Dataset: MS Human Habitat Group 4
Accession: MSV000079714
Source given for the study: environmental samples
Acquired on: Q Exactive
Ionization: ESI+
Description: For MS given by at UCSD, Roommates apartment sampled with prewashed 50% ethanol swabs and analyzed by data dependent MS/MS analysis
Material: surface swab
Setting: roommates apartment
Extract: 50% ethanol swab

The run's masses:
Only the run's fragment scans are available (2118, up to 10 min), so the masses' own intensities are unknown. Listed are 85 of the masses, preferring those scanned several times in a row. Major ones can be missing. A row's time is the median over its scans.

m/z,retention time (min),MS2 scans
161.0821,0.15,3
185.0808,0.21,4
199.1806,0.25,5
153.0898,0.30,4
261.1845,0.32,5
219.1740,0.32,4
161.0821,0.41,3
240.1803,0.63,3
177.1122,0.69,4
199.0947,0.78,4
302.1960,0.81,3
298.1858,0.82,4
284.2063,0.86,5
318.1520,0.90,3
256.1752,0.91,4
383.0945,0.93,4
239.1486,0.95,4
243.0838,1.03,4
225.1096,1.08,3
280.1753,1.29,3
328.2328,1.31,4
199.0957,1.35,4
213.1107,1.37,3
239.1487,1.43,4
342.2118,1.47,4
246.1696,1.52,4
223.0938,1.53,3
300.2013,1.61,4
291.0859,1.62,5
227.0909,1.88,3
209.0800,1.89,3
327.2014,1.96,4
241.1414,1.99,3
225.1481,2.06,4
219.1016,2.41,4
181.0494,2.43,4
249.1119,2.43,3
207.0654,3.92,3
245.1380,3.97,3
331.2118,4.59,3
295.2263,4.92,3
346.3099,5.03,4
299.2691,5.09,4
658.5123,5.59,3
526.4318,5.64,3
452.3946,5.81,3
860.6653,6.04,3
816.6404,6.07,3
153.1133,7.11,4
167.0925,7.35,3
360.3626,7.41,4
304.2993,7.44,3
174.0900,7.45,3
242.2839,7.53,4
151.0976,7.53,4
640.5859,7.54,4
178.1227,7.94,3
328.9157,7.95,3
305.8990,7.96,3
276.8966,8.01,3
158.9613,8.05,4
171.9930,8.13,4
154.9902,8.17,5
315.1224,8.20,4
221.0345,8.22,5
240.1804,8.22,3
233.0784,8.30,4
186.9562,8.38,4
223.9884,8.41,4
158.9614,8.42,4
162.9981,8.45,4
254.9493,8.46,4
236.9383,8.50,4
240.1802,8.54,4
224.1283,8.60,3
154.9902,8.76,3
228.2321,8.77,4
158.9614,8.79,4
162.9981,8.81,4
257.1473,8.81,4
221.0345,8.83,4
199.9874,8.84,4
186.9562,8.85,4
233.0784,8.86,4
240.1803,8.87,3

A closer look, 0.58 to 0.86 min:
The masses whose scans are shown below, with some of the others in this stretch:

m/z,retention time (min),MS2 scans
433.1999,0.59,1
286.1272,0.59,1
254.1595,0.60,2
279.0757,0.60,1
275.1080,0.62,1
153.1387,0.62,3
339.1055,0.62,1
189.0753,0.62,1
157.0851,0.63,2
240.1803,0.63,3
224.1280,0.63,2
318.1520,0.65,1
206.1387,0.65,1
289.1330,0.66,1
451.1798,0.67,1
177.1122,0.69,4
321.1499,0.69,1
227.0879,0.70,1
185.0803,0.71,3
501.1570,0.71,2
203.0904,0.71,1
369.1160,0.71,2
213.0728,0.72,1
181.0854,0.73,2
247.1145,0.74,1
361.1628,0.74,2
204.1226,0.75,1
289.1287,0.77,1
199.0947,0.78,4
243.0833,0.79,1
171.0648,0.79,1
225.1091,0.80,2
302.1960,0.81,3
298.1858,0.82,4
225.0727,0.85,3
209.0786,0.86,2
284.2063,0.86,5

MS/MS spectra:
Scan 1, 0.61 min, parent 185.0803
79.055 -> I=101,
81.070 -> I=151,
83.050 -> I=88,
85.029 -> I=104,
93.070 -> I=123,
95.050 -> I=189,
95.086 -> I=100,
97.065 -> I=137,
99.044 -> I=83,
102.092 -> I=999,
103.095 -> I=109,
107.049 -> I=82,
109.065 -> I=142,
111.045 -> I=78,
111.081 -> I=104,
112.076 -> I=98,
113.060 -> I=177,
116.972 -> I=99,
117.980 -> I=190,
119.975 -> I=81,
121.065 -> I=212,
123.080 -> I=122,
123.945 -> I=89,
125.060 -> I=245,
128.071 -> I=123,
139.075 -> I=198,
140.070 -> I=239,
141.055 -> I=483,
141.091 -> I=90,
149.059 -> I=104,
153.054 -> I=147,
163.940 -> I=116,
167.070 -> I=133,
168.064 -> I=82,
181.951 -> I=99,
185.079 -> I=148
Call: Likely formula C9H12O4 ([M+H]+, ion C9H13O4+). (p = 0.95).
Assigned peaks:
  79.055 C6H7+
  81.070 C6H9+
  83.050 C5H7O+
  85.029 C4H5O2+
  93.070 C7H9+ (C2H4O4 lost)
  95.050 C6H7O+ (C3H6O3 lost)
  95.086 C7H11+ (C2H2O4 lost)
  97.065 C6H9O+ (C3H4O3 lost)
  99.044 C5H7O2+ (C4H6O2 lost)
  107.049 C7H7O+ (C2H6O3 lost)
  109.065 C7H9O+ (C2H4O3 lost)
  111.045 C6H7O2+ (C3H6O2 lost)
  111.081 C7H11O+ (C2H2O3 lost)
  113.060 C6H9O2+ (C3H4O2 lost)
  121.065 C8H9O+ (CH2O2 + H2O lost)
  123.080 C8H11O+ (CH2O3 lost)
  125.060 C7H9O2+ (C2H4O2 lost)
  139.075 C8H11O2+ (CH2O2 lost)
  141.055 C7H9O3+ (C2H4O lost)
  141.091 C8H13O2+ (CO2 lost)
  149.059 C9H9O2+ (2 H2O lost)
  153.054 C8H9O3+ (CH4O lost)
  167.070 C9H11O3+ (H2O lost)
  185.079 C9H13O4+ precursor

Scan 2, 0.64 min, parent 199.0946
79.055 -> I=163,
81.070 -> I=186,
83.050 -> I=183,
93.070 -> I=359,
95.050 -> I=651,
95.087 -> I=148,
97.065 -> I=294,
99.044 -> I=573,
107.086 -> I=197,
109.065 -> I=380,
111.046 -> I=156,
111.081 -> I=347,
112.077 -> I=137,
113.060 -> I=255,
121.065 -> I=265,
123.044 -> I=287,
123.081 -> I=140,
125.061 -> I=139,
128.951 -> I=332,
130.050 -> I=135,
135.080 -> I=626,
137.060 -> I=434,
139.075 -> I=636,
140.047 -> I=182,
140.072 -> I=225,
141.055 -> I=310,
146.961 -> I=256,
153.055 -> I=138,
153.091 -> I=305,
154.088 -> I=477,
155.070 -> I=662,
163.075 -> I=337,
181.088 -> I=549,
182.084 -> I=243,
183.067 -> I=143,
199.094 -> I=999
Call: The ion is C8H16NaO4+. This ion alone may not settle the call.

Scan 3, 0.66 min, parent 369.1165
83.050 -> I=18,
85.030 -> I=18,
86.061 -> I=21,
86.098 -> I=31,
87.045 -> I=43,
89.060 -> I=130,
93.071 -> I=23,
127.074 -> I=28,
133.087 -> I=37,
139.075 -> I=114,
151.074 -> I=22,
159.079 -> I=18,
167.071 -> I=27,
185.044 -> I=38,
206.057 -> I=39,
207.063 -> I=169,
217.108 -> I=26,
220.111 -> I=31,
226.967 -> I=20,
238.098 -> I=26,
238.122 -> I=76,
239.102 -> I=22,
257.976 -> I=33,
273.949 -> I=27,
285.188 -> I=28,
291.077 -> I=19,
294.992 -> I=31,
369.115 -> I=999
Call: Low-mass fragments fit 167.071 C9H11O3+, 93.071 C7H9+, 89.060 C4H9O2+, 87.045 C4H7O2+.

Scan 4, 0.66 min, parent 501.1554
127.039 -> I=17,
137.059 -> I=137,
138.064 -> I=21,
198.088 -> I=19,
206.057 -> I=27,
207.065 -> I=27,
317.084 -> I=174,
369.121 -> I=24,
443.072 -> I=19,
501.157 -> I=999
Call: Ion formula probably C20H30NaO13+. (p = 0.62).
Possible structures for C20H30O13 [M+Na]+ (probability):
  Kelampayoside A, COc1cc(OC2OC(COC3OCC(O)(CO)C3O)C(O)C(O)C2O)cc(OC)c1OC: 0.19
  something else: 0.81
Assigned peaks:
  127.039 C6H7O3+
  137.059 C8H9O2+
  198.088 C10H14O4+•
  206.057 C11H10O4+•
  207.065 C11H11O4+
  317.084 C11H18NaO9+
  501.157 C20H30NaO13+ precursor

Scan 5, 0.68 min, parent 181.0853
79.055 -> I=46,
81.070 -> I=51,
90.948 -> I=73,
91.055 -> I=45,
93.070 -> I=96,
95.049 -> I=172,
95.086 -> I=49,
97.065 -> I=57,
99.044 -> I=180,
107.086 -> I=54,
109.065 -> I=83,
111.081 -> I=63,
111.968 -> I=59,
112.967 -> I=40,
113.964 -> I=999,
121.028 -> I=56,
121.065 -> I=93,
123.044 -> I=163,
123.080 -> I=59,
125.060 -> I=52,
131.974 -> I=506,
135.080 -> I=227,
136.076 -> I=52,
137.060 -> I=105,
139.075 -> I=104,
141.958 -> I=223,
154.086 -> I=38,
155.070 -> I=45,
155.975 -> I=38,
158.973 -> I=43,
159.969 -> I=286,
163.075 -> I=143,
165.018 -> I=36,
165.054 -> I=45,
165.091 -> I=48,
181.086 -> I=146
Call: Ion formula probably C10H13O3+. Some main peaks are unassigned, so the spectrum may be mixed.

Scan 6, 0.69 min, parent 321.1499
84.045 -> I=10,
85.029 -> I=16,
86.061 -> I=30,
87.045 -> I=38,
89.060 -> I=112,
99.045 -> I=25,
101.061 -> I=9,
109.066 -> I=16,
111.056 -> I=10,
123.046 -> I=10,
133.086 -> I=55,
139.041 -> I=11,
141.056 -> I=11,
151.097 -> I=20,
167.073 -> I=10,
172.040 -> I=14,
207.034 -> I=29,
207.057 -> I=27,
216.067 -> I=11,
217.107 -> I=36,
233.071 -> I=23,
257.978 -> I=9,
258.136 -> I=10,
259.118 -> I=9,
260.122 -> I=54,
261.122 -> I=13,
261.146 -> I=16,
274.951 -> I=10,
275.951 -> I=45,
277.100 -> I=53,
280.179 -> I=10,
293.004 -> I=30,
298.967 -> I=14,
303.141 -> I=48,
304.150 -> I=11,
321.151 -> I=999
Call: Mass differences fit H2O to 303.141. Low-mass fragments fit 141.056 C7H9O3+, 109.066 C7H9O+, 101.061 C5H9O2+, 89.060 C4H9O2+, 85.029 C4H5O2+.

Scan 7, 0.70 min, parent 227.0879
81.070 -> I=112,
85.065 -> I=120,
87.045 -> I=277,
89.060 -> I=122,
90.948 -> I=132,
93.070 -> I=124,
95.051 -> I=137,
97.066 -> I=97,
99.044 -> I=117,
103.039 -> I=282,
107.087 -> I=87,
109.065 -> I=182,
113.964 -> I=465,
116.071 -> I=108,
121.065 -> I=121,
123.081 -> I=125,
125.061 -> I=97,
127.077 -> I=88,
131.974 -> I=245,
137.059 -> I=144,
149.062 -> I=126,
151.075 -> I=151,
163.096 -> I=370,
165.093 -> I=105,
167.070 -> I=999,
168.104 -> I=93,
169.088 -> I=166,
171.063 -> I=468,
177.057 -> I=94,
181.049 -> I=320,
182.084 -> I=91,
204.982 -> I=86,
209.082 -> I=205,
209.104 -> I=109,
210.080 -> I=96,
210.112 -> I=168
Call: Low-mass fragments fit 103.039 C4H7O3+, 99.044 C5H7O2+, 89.060 C4H9O2+, 87.045 C4H7O2+, 85.065 C5H9O+, 81.070 C6H9+.

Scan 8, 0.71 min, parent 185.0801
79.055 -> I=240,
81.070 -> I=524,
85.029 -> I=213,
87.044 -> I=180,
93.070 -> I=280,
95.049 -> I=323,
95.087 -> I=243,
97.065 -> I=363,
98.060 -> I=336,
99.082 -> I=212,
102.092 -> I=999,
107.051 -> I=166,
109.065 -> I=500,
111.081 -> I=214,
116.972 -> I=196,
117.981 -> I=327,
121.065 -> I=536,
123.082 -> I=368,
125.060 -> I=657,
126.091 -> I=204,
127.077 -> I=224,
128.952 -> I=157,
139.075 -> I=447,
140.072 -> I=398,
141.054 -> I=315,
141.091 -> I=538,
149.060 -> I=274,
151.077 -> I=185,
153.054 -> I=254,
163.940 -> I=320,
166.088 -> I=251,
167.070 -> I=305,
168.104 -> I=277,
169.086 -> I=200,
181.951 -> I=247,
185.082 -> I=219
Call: Likely formula C9H12O4 ([M+H]+, ion C9H13O4+). (p = 0.79).
Assigned peaks:
  79.055 C6H7+
  81.070 C6H9+
  85.029 C4H5O2+
  87.044 C4H7O2+ (C5H6O2 lost)
  93.070 C7H9+ (C2H4O4 lost)
  95.049 C6H7O+ (C3H6O3 lost)
  97.065 C6H9O+ (C3H4O3 lost)
  109.065 C7H9O+ (C2H4O3 lost)
  111.081 C7H11O+ (C2H2O3 lost)
  121.065 C8H9O+ (CH2O2 + H2O lost)
  125.060 C7H9O2+ (C2H4O2 lost)
  139.075 C8H11O2+ (CH2O2 lost)
  141.054 C7H9O3+ (C2H4O lost)
  141.091 C8H13O2+ (CO2 lost)
  149.060 C9H9O2+ (2 H2O lost)
  153.054 C8H9O3+ (CH4O lost)
  167.070 C9H11O3+ (H2O lost)
  185.082 C9H13O4+ precursor

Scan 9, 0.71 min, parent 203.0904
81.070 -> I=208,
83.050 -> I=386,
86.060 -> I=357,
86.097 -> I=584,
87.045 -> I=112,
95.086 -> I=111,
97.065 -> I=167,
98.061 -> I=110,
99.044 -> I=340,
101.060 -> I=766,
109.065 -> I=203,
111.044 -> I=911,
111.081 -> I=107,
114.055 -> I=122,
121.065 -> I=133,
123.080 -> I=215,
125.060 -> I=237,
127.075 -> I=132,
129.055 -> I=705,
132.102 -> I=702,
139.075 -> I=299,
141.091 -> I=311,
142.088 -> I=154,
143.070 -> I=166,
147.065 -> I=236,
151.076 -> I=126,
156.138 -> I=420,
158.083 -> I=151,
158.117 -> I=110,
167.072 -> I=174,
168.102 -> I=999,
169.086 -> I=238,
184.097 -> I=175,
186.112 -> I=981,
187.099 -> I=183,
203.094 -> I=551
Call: Mass differences fit C2H4O2 to 143.070, CH2O2 + H2O to 139.075. Low-mass fragments fit 111.081 C7H11O+, 111.044 C6H7O2+, 109.065 C7H9O+, 101.060 C5H9O2+, 99.044 C5H7O2+, 97.065 C6H9O+, 95.086 C7H11+, 87.045 C4H7O2+, 86.060 C4H8NO+, 83.050 C5H7O+, 81.070 C6H9+.

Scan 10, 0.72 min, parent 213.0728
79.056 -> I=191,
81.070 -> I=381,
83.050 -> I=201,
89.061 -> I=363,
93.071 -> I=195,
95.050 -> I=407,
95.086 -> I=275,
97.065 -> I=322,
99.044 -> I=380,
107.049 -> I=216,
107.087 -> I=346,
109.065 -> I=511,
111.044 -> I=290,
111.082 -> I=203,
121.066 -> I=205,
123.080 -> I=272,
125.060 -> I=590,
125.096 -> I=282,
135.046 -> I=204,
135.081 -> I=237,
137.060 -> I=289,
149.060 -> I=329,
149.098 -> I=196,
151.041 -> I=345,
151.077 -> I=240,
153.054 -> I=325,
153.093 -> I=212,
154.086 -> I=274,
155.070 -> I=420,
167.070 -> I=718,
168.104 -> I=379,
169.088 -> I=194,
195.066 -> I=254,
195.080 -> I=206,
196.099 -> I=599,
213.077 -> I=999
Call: Low-mass fragments fit 99.044 C5H7O2+, 97.065 C6H9O+, 81.070 C6H9+.

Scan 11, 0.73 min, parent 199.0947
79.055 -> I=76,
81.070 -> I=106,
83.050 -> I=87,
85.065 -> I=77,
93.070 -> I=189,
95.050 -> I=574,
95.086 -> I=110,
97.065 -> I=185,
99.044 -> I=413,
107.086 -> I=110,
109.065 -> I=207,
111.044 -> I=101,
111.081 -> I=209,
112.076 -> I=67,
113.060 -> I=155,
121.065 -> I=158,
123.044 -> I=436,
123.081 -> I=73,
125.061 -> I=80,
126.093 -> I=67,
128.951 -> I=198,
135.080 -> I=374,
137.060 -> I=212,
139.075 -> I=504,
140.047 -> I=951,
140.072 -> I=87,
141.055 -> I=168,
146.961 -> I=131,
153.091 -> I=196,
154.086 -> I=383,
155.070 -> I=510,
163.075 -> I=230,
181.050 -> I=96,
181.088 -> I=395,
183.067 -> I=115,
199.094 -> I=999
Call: Mass differences fit 2 H2O to 163.075, C2H4O2 to 139.075. Low-mass fragments fit 141.055 C7H9O3+, 123.081 C8H11O+, 123.044 C7H7O2+, 121.065 C8H9O+, 113.060 C6H9O2+, 111.081 C7H11O+, 111.044 C6H7O2+, 109.065 C7H9O+, 85.065 C5H9O+.

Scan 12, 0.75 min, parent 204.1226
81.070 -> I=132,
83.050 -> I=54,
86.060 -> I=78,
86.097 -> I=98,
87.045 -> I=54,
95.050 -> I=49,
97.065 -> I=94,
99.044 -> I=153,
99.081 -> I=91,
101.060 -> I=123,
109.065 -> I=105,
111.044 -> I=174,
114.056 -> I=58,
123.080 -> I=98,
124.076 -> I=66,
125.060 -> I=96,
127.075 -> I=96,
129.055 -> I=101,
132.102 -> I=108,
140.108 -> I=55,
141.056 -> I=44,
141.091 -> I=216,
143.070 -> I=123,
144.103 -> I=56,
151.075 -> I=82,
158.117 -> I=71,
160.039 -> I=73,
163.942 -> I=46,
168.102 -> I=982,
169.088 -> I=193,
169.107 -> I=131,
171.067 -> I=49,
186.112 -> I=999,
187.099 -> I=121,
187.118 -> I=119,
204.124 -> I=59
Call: The ion is C9H18NO4+. (p = 0.99).
Assigned peaks:
  81.070 C6H9+
  86.060 C4H8NO+
  86.097 C5H12N+
  97.065 C6H9O+
  99.044 C5H7O2+
  99.081 C6H11O+
  101.060 C5H9O2+
  109.065 C7H9O+
  111.044 C6H7O2+
  123.080 C8H11O+
  124.076 C7H10NO+
  125.060 C7H9O2+
  127.075 C7H11O2+ (C2H7NO2 lost)
  129.055 C6H9O3+ (C3H9NO lost)
  132.102 C6H14NO2+ (C3H4O2 lost)
  141.091 C8H13O2+ (CH5NO2 lost)
  143.070 C7H11O3+ (C2H7NO lost)
  151.075 C9H11O2+ (2 H2O + NH3 lost)
  158.117 C8H16NO2+ (CH2O2 lost)
  168.102 C9H14NO2+ (2 H2O lost)
  186.112 C9H16NO3+ (H2O lost)
  204.124 C9H18NO4+ precursor

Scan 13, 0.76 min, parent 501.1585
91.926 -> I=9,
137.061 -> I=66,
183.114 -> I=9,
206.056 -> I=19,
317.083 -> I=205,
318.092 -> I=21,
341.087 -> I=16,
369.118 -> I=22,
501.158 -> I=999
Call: Tentatively COc1cc(OC)c(OC2OC(COC3OCC(O)(CO)C3O)C(O)C(O)C2O)c(OC)c1 or a related isomer (C20H30O13, [M+Na]+). (p = 0.51). Likely class: Organooxygen compounds.
Assigned peaks:
  317.083 C11H18NaO9+
  341.087 C15H17O9+
  501.158 C20H30NaO13+ precursor

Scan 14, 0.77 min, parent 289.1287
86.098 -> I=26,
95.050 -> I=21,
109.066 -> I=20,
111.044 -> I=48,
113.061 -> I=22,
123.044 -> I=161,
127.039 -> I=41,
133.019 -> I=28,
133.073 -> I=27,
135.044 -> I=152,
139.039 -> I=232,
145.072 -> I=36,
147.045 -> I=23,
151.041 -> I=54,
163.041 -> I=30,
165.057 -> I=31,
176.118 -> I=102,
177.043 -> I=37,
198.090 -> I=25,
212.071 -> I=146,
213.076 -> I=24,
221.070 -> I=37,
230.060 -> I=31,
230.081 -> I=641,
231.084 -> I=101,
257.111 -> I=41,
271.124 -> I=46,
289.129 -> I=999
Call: Likely formula C14H16N4O3 ([M+H]+, ion C14H17N4O3+). (p = 0.76).
Assigned peaks:
  111.044 C6H7O2+
  123.044 C7H7O2+
  127.039 C6H7O3+
  135.044 C8H7O2+
  139.039 C7H7O3+
  145.072 C4H9N4O2+
  176.118 C10H14N3+
  212.071 C13H10NO2+ (CH7N3O lost)
  230.081 C13H12NO3+ (CH5N3 lost)
  289.129 C14H17N4O3+ precursor

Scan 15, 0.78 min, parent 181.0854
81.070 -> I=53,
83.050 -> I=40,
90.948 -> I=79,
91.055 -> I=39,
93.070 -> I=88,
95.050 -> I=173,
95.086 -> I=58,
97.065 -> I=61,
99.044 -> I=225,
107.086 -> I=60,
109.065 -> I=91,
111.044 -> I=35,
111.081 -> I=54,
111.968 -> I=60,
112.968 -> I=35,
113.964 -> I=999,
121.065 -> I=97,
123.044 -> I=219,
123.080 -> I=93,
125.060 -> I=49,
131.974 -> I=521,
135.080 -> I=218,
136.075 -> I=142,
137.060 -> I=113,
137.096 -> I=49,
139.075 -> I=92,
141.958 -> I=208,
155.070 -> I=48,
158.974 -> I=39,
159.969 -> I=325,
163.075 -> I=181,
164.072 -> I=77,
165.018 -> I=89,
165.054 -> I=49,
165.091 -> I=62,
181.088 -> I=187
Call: Ion formula probably C10H13O3+. Some main peaks are unassigned, so the spectrum may be mixed.

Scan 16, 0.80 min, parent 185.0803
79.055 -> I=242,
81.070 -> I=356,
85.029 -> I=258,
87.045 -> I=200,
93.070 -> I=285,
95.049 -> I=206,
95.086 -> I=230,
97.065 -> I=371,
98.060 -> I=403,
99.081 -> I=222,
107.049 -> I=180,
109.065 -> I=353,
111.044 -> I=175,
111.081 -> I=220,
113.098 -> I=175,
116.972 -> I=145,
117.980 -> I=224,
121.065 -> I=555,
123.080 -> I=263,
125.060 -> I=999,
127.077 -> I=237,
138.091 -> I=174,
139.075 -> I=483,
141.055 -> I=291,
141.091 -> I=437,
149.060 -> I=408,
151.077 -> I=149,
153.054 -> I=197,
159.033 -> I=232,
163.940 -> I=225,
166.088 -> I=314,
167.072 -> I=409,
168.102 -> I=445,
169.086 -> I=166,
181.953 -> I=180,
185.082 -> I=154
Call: Likely formula C9H12O4 ([M+H]+, ion C9H13O4+). (p = 0.85).
Possible structures for C9H12O4 [M+H]+ (probability):
  Vanylglycol, COc1cc(C(O)CO)ccc1O: 0.16
  Buergerinin G, CC12CC3OC(=O)CC3(CCO1)O2: 0.04
  something else: 0.80
Assigned peaks:
  79.055 C6H7+
  81.070 C6H9+
  85.029 C4H5O2+
  87.045 C4H7O2+ (C5H6O2 lost)
  93.070 C7H9+ (C2H4O4 lost)
  95.049 C6H7O+ (C3H6O3 lost)
  95.086 C7H11+ (C2H2O4 lost)
  97.065 C6H9O+ (C3H4O3 lost)
  99.081 C6H11O+ (C3H2O3 lost)
  107.049 C7H7O+ (C2H6O3 lost)
  109.065 C7H9O+ (C2H4O3 lost)
  111.044 C6H7O2+ (C3H6O2 lost)
  111.081 C7H11O+ (C2H2O3 lost)
  121.065 C8H9O+ (CH2O2 + H2O lost)
  123.080 C8H11O+ (CH2O3 lost)
  125.060 C7H9O2+ (C2H4O2 lost)
  139.075 C8H11O2+ (CH2O2 lost)
  141.055 C7H9O3+ (C2H4O lost)
  141.091 C8H13O2+ (CO2 lost)
  149.060 C9H9O2+ (2 H2O lost)
  153.054 C8H9O3+ (CH4O lost)
  185.082 C9H13O4+ precursor

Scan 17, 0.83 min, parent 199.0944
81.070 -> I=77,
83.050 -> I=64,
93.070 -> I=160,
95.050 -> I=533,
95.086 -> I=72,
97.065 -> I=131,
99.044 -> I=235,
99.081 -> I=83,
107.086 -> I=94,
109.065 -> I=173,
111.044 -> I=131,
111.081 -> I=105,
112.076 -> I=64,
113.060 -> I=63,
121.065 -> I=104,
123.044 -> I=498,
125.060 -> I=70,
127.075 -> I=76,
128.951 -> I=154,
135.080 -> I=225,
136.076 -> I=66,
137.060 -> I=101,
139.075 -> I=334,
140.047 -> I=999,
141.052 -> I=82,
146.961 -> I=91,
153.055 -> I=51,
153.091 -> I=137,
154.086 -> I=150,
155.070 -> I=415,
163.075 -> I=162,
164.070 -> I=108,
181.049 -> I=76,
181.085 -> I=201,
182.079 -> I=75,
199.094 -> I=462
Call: Mass differences fit H2O to 181.085. Low-mass fragments fit 153.055 C8H9O3+, 125.060 C7H9O2+, 123.044 C7H7O2+, 99.081 C6H11O+.

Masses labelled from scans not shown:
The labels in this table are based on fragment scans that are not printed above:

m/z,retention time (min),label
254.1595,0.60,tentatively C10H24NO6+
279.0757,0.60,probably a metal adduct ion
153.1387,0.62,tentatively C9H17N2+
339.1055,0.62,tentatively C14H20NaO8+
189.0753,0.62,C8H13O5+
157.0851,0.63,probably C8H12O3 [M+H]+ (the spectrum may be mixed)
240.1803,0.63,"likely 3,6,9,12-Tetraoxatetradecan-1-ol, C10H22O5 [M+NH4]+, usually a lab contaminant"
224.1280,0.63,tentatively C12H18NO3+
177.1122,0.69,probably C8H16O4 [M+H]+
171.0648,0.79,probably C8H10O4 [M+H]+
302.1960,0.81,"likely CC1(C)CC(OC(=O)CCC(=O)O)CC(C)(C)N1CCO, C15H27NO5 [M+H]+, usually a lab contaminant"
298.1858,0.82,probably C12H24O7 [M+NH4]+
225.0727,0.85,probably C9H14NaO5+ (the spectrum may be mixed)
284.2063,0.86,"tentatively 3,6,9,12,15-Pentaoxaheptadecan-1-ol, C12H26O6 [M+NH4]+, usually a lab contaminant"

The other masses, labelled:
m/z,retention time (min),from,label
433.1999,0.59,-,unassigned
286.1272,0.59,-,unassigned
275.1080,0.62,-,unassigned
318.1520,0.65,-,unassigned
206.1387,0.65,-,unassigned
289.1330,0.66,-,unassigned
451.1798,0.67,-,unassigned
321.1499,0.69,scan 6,unassigned
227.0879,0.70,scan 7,unassigned
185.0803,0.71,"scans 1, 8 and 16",probably C9H12O4 [M+H]+
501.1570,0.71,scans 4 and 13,"tentatively COc1cc(OC)c(OC2OC(COC3OCC(O)(CO)C3O)C(O)C(O)C2O)c(OC)c1 or an isomer, C20H30O13 [M+Na]+"
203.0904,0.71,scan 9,unassigned
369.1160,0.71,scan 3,unassigned
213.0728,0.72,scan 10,unassigned
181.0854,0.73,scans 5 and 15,tentatively C10H13O3+ (the spectrum may be mixed)
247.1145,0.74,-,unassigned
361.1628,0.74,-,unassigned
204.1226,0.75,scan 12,C9H18NO4+
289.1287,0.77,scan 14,probably C14H16N4O3 [M+H]+
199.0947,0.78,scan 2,probably C8H16NaO4+
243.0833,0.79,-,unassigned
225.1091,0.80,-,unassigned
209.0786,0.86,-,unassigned